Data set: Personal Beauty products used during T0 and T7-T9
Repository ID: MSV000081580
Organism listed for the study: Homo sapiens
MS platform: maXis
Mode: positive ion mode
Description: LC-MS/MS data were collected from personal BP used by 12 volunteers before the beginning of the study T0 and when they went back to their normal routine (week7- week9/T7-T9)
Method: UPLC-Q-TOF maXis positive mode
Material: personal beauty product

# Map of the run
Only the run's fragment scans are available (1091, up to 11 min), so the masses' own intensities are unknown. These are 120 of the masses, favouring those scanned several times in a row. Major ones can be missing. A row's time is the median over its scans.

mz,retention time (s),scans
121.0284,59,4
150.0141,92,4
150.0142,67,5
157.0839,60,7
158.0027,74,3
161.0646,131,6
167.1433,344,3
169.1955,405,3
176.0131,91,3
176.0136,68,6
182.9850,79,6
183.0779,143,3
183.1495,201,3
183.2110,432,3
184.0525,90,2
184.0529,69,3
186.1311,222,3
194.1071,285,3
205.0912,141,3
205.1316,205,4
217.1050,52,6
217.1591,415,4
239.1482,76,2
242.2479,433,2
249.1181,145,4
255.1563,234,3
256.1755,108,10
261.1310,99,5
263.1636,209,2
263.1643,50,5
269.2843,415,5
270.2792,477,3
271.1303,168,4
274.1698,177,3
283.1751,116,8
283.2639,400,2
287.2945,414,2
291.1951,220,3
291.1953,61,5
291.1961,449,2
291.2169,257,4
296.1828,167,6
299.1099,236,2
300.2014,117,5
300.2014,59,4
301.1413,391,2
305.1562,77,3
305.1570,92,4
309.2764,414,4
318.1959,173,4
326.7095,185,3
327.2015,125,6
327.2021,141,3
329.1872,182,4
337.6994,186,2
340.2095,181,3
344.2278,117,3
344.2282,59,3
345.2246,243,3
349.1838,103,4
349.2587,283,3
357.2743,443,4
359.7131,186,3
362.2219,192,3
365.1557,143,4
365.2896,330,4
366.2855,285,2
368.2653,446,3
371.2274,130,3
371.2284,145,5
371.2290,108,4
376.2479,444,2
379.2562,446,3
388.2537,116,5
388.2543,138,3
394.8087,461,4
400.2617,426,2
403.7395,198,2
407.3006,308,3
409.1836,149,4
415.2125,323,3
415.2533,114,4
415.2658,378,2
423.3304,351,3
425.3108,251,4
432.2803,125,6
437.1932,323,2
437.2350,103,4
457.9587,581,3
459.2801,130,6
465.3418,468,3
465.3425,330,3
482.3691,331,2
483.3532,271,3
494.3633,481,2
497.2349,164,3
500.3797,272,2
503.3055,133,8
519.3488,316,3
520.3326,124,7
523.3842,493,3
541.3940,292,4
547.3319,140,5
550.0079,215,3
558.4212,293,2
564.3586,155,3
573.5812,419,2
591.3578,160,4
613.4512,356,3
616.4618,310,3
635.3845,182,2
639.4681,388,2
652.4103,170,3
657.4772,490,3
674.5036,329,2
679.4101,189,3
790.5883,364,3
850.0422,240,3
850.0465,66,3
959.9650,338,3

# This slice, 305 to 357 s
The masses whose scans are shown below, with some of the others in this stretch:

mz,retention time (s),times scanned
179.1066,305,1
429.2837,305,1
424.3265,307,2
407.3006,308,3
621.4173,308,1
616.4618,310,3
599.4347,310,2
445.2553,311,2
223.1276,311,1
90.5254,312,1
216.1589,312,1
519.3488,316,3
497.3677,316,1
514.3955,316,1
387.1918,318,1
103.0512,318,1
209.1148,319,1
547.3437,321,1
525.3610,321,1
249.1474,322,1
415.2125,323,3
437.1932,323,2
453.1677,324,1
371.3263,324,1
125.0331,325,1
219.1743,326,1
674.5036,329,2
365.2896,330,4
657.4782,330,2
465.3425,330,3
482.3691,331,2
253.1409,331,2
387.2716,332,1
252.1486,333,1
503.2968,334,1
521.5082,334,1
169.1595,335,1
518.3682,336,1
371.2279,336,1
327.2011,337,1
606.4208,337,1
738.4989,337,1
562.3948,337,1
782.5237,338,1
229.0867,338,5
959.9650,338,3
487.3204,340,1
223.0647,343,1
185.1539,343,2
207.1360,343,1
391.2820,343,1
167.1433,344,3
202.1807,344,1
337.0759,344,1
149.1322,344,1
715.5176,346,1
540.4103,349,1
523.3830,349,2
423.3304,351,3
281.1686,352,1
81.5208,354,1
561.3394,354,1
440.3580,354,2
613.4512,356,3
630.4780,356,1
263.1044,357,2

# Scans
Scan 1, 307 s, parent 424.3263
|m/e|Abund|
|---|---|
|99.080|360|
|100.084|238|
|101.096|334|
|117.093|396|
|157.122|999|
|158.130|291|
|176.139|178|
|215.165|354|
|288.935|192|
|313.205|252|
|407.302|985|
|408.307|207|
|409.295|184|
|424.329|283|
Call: Ion formula C21H46NO7+; adduct and structure open. A better scan would help confirm this.

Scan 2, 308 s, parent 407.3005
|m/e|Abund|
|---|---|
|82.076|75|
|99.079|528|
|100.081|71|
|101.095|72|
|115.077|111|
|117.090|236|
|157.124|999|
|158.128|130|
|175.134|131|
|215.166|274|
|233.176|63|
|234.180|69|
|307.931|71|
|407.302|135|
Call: Ion formula C21H43O7+; adduct and structure open. Another ion of the same compound would help confirm this. Estimated probability 0.96.
Peaks: 99.079 C6H11O+; 101.095 C6H13O+; 117.090 C6H13O2+; 157.124 C9H17O2+; 175.134 C9H19O3+; 233.176 C12H25O4+; 407.302 C21H43O7+ precursor

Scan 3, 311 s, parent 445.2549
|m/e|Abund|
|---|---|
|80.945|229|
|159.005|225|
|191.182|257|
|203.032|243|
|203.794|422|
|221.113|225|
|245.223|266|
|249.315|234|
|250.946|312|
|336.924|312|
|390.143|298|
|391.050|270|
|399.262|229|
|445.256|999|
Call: Ion formula probably C21H42KO7+. Another ion of the same compound would help confirm this. Some main peaks are unassigned, so the spectrum may be mixed.

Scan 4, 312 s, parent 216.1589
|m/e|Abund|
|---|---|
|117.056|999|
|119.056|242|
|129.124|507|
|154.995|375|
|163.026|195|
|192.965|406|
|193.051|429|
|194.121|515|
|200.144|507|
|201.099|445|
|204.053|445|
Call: Ion formula probably C11H22NO3+. Some main peaks are unassigned, so the spectrum may be mixed.

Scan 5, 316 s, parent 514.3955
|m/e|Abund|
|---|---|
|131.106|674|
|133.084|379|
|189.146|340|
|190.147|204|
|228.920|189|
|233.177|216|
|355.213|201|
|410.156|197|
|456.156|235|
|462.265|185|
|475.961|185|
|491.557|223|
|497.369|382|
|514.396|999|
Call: Mass differences fit NH3 to 497.369.

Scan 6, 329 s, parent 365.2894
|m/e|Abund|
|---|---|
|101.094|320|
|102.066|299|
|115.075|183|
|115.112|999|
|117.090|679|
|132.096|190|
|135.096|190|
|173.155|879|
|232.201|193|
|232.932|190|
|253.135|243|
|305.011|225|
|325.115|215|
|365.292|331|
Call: Ion formula probably C19H41O6+. Some main peaks are unassigned, so the spectrum may be mixed.

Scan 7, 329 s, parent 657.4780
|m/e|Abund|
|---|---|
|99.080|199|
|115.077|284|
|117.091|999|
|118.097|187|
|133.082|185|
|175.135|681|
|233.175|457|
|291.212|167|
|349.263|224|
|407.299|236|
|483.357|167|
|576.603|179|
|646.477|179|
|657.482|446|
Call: Tentatively PPG (11), CC(O)COC(C)COC(C)COC(C)COC(C)COC(C)COC(C)COC(C)COC(C)COC(C)COC(C)CO (C33H68O12, [M+H]+). Some main peaks are unassigned, so the spectrum may be mixed.

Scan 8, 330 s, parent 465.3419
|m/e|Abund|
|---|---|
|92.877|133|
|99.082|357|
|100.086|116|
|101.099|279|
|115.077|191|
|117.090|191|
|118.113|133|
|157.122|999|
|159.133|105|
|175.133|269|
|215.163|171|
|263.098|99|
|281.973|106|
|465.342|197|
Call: [M+H-H2O]+ of C24H50O9; a weak lead is PPG (8), CC(O)COC(C)COC(C)COC(C)COC(C)COC(C)COC(C)COC(C)CO or something close to it. Estimated probability 0.57.
Possible structures (probability): PPG (8), CC(O)COC(C)COC(C)COC(C)COC(C)COC(C)COC(C)COC(C)CO as [M+H-H2O]+ (43%); CCC(C)(C)C(=O)OCC(C)OCC(C)OCC(C)OCC(C)OCC(C)OCC(C)O as [M+H]+ (3%); other (54%)
Peaks: 99.082 C6H11O+; 117.090 C6H13O2+; 157.122 C9H17O2+; 175.133 C9H19O3+; 215.163 C12H23O3+; 465.342 C24H49O8+ precursor

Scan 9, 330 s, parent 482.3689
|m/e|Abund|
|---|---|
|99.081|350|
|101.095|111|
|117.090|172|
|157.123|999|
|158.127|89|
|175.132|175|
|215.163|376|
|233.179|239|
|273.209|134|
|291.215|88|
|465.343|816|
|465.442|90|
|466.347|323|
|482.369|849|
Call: Ion formula C24H52NO8+; adduct and structure open. Estimated probability 0.99.
Peaks: 99.081 C6H11O+; 101.095 C6H13O+; 117.090 C6H13O2+; 157.123 C9H17O2+; 175.132 C9H19O3+; 215.163 C12H23O3+; 291.215 C15H31O5+; 465.343 C24H49O8+ loss of NH3; 482.369 C24H52NO8+ precursor

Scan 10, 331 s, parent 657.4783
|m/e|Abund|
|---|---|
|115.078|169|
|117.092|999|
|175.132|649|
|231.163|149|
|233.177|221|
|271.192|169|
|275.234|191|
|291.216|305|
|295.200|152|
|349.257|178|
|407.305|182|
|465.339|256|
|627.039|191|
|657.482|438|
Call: [M+H]+ of C33H68O12; a weak lead is PPG (11), CC(O)COC(C)COC(C)COC(C)COC(C)COC(C)COC(C)COC(C)COC(C)COC(C)COC(C)CO or something close to it.

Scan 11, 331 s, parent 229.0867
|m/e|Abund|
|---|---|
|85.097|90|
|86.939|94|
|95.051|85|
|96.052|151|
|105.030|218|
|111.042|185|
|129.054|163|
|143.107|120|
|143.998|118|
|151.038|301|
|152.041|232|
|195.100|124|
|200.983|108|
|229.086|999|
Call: C14H13O3+; most likely C14H12O3 as [M+H]+. No structure assigned.

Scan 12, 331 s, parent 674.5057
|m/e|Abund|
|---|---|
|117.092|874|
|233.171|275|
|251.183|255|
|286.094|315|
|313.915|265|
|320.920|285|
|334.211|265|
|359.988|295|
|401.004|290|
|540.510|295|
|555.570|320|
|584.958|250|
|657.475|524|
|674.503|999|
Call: Appears at about the same time as scan 7, and the two masses fit one molecule, C33H68O12, as [M+H]+ there and [M+NH4]+ here. Without that clue: Mass differences fit NH3 to 657.475. Small ions: 117.092 C6H13O2+.

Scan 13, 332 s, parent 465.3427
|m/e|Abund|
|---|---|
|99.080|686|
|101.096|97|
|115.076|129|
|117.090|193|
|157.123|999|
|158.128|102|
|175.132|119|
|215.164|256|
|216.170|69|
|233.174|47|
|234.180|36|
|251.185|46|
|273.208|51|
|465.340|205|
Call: C24H49O8+; most likely C24H48O8 as [M+H]+. No structure assigned. Estimated probability 0.89.
Possible structures for C24H48O8 [M+H]+ (probability): C=CCOCC(C)OCC(C)OCC(C)OCC(C)OCC(C)OCC(C)OCC(C)O (in silico) (16%); CCC(C)(C)C(=O)OCC(C)OCC(C)OCC(C)OCC(C)OCC(C)OCC(C)O (3%); other (81%)
Peaks: 99.080 C6H11O+; 101.096 C6H13O+; 115.076 C6H11O2+; 117.090 C6H13O2+; 157.123 C9H17O2+; 175.132 C9H19O3+; 215.164 C12H23O3+; 233.174 C12H25O4+; 251.185 C12H27O5+; 273.208 C15H29O4+; 465.340 C24H49O8+ precursor

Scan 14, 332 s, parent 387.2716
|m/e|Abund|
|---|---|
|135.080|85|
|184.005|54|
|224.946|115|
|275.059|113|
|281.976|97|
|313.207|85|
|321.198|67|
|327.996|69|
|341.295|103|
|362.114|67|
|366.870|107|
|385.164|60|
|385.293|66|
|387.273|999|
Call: Ion formula probably C19H40NaO6+. Another ion of the same compound would help confirm this.

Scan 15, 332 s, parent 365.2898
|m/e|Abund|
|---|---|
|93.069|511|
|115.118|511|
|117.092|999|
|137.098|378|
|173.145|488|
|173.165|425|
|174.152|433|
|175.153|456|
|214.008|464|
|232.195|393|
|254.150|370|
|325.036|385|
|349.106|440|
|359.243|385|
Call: Ion formula probably C19H41O6+. A better scan would help confirm this. Some main peaks are unassigned, so the spectrum may be mixed.

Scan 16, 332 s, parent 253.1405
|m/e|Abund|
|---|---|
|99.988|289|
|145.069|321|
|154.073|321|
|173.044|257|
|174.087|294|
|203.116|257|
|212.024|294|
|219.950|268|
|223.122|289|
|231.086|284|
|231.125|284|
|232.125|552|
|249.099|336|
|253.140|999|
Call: Ion formula probably C12H22NaO4+. Another ion of the same compound would help confirm this. Some main peaks are unassigned, so the spectrum may be mixed.

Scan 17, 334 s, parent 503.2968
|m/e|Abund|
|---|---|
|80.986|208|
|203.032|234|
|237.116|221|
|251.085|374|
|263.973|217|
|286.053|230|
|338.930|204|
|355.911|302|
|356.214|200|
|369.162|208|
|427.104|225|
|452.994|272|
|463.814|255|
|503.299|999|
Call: Comes out with scan 13, and the two masses fit one molecule, C24H48O8, as [M+H]+ there and [M+K]+ here. That would make the ion C24H48KO8+.

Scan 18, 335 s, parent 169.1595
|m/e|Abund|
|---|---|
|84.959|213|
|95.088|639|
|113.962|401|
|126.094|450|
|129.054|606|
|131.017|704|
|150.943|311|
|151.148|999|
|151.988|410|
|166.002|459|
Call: Ion formula probably C11H21O+. Some main peaks are unassigned, so the spectrum may be mixed.

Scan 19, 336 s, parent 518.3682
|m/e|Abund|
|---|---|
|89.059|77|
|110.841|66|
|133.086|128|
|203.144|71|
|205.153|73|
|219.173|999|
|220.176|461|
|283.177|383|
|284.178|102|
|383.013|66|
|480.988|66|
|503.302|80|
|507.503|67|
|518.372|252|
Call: Ion formula probably C27H52NO8+. Estimated probability 0.50.
Peaks: 203.144 C14H19O+; 219.173 C15H23O+; 518.372 C27H52NO8+ precursor

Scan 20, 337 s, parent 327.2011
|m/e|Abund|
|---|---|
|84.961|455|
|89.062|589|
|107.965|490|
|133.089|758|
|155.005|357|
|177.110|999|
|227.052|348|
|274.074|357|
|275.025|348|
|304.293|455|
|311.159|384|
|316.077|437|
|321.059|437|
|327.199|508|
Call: Ion formula probably C14H31O8+. Some main peaks are unassigned, so the spectrum may be mixed.

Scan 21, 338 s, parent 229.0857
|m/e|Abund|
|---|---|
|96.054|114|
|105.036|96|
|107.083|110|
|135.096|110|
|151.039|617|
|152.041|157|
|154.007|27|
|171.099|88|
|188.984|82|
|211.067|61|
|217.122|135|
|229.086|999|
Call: [M+H]+ of C14H12O3; a weak lead is oxybenzone, COc1ccc(C(=O)c2ccccc2)c(O)c1 or something close to it.

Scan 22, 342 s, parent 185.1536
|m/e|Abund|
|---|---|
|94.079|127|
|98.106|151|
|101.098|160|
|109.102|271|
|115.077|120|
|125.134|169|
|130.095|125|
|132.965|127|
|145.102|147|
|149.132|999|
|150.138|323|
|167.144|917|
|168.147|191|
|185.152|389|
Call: [M+H]+ of C11H20O2; a weak lead is gamma-Undecalactone, CCCCCCCC1CCC(=O)O1 or something close to it. Estimated probability 0.65. Class: Lactones.
Possible structures for C11H20O2 [M+H]+ (probability): gamma-Undecalactone, CCCCCCCC1CCC(=O)O1 (19%); delta-Undecalactone, CCCCCCC1CCCC(=O)O1 (11%); 7-pentyloxepan-2-one, CCCCCC1CCCCC(=O)O1 (8%); 9-Methyldecano-4-lactone, CC(C)CCCCC1CCC(=O)O1 (7%); 5-methyl-6-pentyloxan-2-one, CCCCCC1OC(=O)CCC1C (6%); other (49%)
Peaks: 109.102 C8H13+ loss of C3H8O2; 149.132 C11H17+ loss of 2 H2O; 167.144 C11H19O+ loss of H2O; 185.152 C11H21O2+ precursor

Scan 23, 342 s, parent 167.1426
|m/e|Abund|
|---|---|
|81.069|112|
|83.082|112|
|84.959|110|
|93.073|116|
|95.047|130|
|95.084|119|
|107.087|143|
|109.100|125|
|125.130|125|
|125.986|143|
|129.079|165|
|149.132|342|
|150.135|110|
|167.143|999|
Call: Appears at about the same time as scan 22, and the two masses fit one molecule, C11H20O2, as [M+H]+ there and [M+H-H2O]+ here. So this ion is probably C11H19O+.

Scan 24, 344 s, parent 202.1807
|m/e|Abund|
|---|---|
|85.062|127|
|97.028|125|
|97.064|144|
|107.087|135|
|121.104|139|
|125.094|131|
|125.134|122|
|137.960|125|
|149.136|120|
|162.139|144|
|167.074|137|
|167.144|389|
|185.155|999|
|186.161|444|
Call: Comes out with scan 22, and together they fit one molecule, C11H20O2, as [M+H]+ there and [M+NH4]+ here. So this ion is probably C11H24NO2+.
Peaks: 97.064 C6H9O+; 167.144 C11H19O+ loss of H2O + NH3; 185.155 C11H21O2+ loss of NH3

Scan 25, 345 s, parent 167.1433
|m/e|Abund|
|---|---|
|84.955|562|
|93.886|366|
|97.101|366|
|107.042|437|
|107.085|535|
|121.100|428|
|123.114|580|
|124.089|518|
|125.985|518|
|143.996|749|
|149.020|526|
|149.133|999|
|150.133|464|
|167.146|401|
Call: Elutes with scan 22, and the two masses fit one molecule, C11H20O2, as [M+H]+ there and [M+H-H2O]+ here. The ion is then C11H19O+.

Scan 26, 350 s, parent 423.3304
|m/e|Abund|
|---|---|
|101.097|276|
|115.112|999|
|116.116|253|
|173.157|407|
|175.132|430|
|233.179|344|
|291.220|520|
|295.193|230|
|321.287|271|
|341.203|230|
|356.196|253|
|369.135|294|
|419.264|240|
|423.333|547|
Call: Ion formula C22H47O7+; adduct and structure open. A better scan would help confirm this. Some main peaks are unassigned, so the spectrum may be mixed.

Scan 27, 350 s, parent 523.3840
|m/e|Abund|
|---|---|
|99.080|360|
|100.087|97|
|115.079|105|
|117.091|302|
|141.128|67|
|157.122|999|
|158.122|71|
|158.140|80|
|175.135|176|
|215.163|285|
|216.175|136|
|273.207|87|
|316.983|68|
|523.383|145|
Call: C27H55O9+; most likely C27H54O9 as [M+H]+. No structure assigned. Estimated probability 0.90. Class: Organooxygen compounds.
Possible structures for C27H54O9 [M+H]+ (probability): C=CCOCC(C)OCC(C)OCC(C)OCC(C)OCC(C)OCC(C)OCC(C)OCC(C)O (in silico) (14%); C=CCOC(C)COC(C)COC(C)COC(C)COC(C)COC(C)COC(C)COC(C)CO (in silico) (4%); other (82%)
Peaks: 99.080 C6H11O+; 117.091 C6H13O2+; 141.128 C9H17O+; 157.122 C9H17O2+; 215.163 C12H23O3+; 273.207 C15H29O4+; 523.383 C27H55O9+ precursor

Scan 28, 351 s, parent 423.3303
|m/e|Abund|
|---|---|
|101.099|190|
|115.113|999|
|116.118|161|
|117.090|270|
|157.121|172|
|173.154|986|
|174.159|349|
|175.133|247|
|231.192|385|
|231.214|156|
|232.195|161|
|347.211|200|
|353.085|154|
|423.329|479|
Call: Ion formula C22H47O7+; adduct and structure open. A better scan would help confirm this.

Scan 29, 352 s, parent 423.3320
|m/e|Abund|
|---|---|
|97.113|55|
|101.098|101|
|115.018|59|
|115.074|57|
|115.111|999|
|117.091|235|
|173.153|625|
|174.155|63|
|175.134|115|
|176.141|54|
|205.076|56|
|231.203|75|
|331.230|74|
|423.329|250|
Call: C22H47O7+; most likely C22H46O7 as [M+H]+. No structure assigned. Estimated probability 0.83.
Possible structures for C22H46O7 [M+H]+ (probability): CCCCOCC(C)OCC(C)OCC(C)OCC(C)OCC(C)OCC(C)O (20%); CC(C)COC(C)COC(C)COC(C)COC(C)COC(C)COC(C)CO (18%); CCCCOC(C)COC(C)COC(C)COC(C)COC(C)COC(C)CO (11%); other (51%)
Peaks: 115.074 C6H11O2+; 115.111 C7H15O+; 117.091 C6H13O2+; 173.153 C10H21O2+; 175.134 C9H19O3+; 423.329 C22H47O7+ precursor

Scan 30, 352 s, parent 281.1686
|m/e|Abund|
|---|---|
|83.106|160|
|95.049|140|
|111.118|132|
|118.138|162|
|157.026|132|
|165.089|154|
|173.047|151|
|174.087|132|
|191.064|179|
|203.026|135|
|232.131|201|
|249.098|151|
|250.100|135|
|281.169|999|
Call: Small ions: 111.118 C8H15+.

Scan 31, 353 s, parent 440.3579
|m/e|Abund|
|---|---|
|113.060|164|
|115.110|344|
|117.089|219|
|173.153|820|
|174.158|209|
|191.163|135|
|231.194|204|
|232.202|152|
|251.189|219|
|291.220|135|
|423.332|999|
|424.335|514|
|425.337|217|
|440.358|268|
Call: Elutes with scan 29, and together they fit one molecule, C22H46O7, as [M+H]+ there and [M+NH4]+ here. So this ion is probably C22H50NO7+.

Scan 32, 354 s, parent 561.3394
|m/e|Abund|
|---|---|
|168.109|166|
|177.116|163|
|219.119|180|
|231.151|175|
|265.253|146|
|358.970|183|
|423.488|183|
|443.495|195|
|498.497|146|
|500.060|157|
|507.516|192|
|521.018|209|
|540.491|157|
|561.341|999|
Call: Appears at about the same time as scan 27, and together they fit one molecule, C27H54O9, as [M+H]+ there and [M+K]+ here. That would make the ion C27H54KO9+.

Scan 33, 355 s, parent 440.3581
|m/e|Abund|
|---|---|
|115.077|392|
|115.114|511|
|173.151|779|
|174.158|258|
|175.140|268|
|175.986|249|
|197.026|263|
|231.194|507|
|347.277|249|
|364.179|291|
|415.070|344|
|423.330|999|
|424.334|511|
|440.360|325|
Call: Elutes with scan 29, and together they fit one molecule, C22H46O7, as [M+H]+ there and [M+NH4]+ here. The ion is then C22H50NO7+.

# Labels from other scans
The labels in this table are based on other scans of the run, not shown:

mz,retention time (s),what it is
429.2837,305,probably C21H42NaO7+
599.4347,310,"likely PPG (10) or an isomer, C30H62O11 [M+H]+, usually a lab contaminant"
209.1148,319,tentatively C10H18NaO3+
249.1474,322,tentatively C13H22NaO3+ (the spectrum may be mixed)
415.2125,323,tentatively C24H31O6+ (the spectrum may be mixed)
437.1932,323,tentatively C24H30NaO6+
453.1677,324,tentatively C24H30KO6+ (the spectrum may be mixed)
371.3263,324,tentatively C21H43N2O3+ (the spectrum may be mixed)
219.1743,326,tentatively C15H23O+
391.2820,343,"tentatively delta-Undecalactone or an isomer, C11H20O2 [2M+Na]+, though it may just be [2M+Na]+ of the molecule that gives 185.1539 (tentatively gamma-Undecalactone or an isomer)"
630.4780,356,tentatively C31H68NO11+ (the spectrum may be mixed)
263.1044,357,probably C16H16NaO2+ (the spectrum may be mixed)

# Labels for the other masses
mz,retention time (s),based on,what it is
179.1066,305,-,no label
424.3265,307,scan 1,probably C21H46NO7+
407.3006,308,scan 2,probably C21H43O7+
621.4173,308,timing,"probably [M+Na]+ of the molecule that gives 599.4347 (likely PPG (10) or an isomer), usually a lab contaminant"
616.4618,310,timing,"probably [M+NH4]+ of the molecule that gives 599.4347 (likely PPG (10) or an isomer), usually a lab contaminant"
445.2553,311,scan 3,tentatively C21H42KO7+ (the spectrum may be mixed)
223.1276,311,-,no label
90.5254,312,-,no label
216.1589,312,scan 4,tentatively C11H22NO3+ (the spectrum may be mixed)
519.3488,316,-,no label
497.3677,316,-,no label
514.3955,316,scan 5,no label
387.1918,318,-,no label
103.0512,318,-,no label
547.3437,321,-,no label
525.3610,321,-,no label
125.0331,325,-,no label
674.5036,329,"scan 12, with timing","probably [M+NH4]+ of the molecule that gives 657.4782 (tentatively PPG (11)), usually a lab contaminant"
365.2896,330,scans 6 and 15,tentatively C19H41O6+ (the spectrum may be mixed)
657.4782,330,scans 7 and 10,"tentatively PPG (11), C33H68O12 [M+H]+ (the spectrum may be mixed), usually a lab contaminant"
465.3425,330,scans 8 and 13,"tentatively PPG (8) or an isomer, C24H50O9 [M+H-H2O]+, usually a lab contaminant"
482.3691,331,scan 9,C24H52NO8+
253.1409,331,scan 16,tentatively C12H22NaO4+ (the spectrum may be mixed)
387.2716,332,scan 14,tentatively C19H40NaO6+
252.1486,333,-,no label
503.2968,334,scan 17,probably C24H48KO8+ (the spectrum may be mixed)
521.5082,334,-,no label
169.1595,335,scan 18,tentatively C11H21O+ (the spectrum may be mixed)
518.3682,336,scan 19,tentatively C27H52NO8+
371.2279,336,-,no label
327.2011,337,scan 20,tentatively C14H31O8+ (the spectrum may be mixed)
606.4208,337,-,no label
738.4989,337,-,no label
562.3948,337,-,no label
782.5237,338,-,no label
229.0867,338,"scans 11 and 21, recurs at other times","tentatively oxybenzone or an isomer, C14H12O3 [M+H]+ (perhaps background, or a peak's tail)"
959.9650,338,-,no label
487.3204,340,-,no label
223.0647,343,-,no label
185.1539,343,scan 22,"tentatively gamma-Undecalactone or an isomer, C11H20O2 [M+H]+"
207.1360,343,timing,probably [M+Na]+ of the molecule that gives 185.1539 (tentatively gamma-Undecalactone or an isomer)
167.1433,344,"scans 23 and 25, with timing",probably [M+H-H2O]+ of the molecule that gives 185.1539 (tentatively gamma-Undecalactone or an isomer)
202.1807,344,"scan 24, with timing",probably [M+NH4]+ of the molecule that gives 185.1539 (tentatively gamma-Undecalactone or an isomer)
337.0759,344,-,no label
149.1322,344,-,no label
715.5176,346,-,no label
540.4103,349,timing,probably [M+NH4]+ of the molecule that gives 523.3830 (C27H54O9)
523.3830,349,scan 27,probably C27H54O9 [M+H]+
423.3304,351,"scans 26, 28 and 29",probably C22H46O7 [M+H]+
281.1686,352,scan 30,no label
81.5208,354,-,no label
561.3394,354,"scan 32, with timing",probably [M+K]+ of the molecule that gives 523.3830 (C27H54O9)
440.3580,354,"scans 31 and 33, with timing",probably [M+NH4]+ of the molecule that gives 423.3304 (C22H46O7)
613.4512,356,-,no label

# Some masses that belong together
- At 310 s, 3 masses probably come from one molecule, likely PPG (10) or an isomer (C30H62O11), usually a lab contaminant: 599.4347 [M+H]+, 621.4173 [M+Na]+ and 616.4618 [M+NH4]+.
- At 330 s, 2 masses probably come from one molecule, tentatively PPG (11) (C33H68O12), usually a lab contaminant: 657.4782 [M+H]+ and 674.5036 [M+NH4]+.
- At 343 s, 4 masses probably come from one molecule, tentatively gamma-Undecalactone or an isomer (C11H20O2): 185.1539 [M+H]+, 207.1360 [M+Na]+, 202.1807 [M+NH4]+ and 167.1433 [M+H-H2O]+.
- At 349 s, 3 masses probably come from one molecule, C27H54O9: 523.3830 [M+H]+, 540.4103 [M+NH4]+ and 561.3394 [M+K]+.
- At 351 s, 2 masses probably come from one molecule, C22H46O7: 423.3304 [M+H]+ and 440.3580 [M+NH4]+.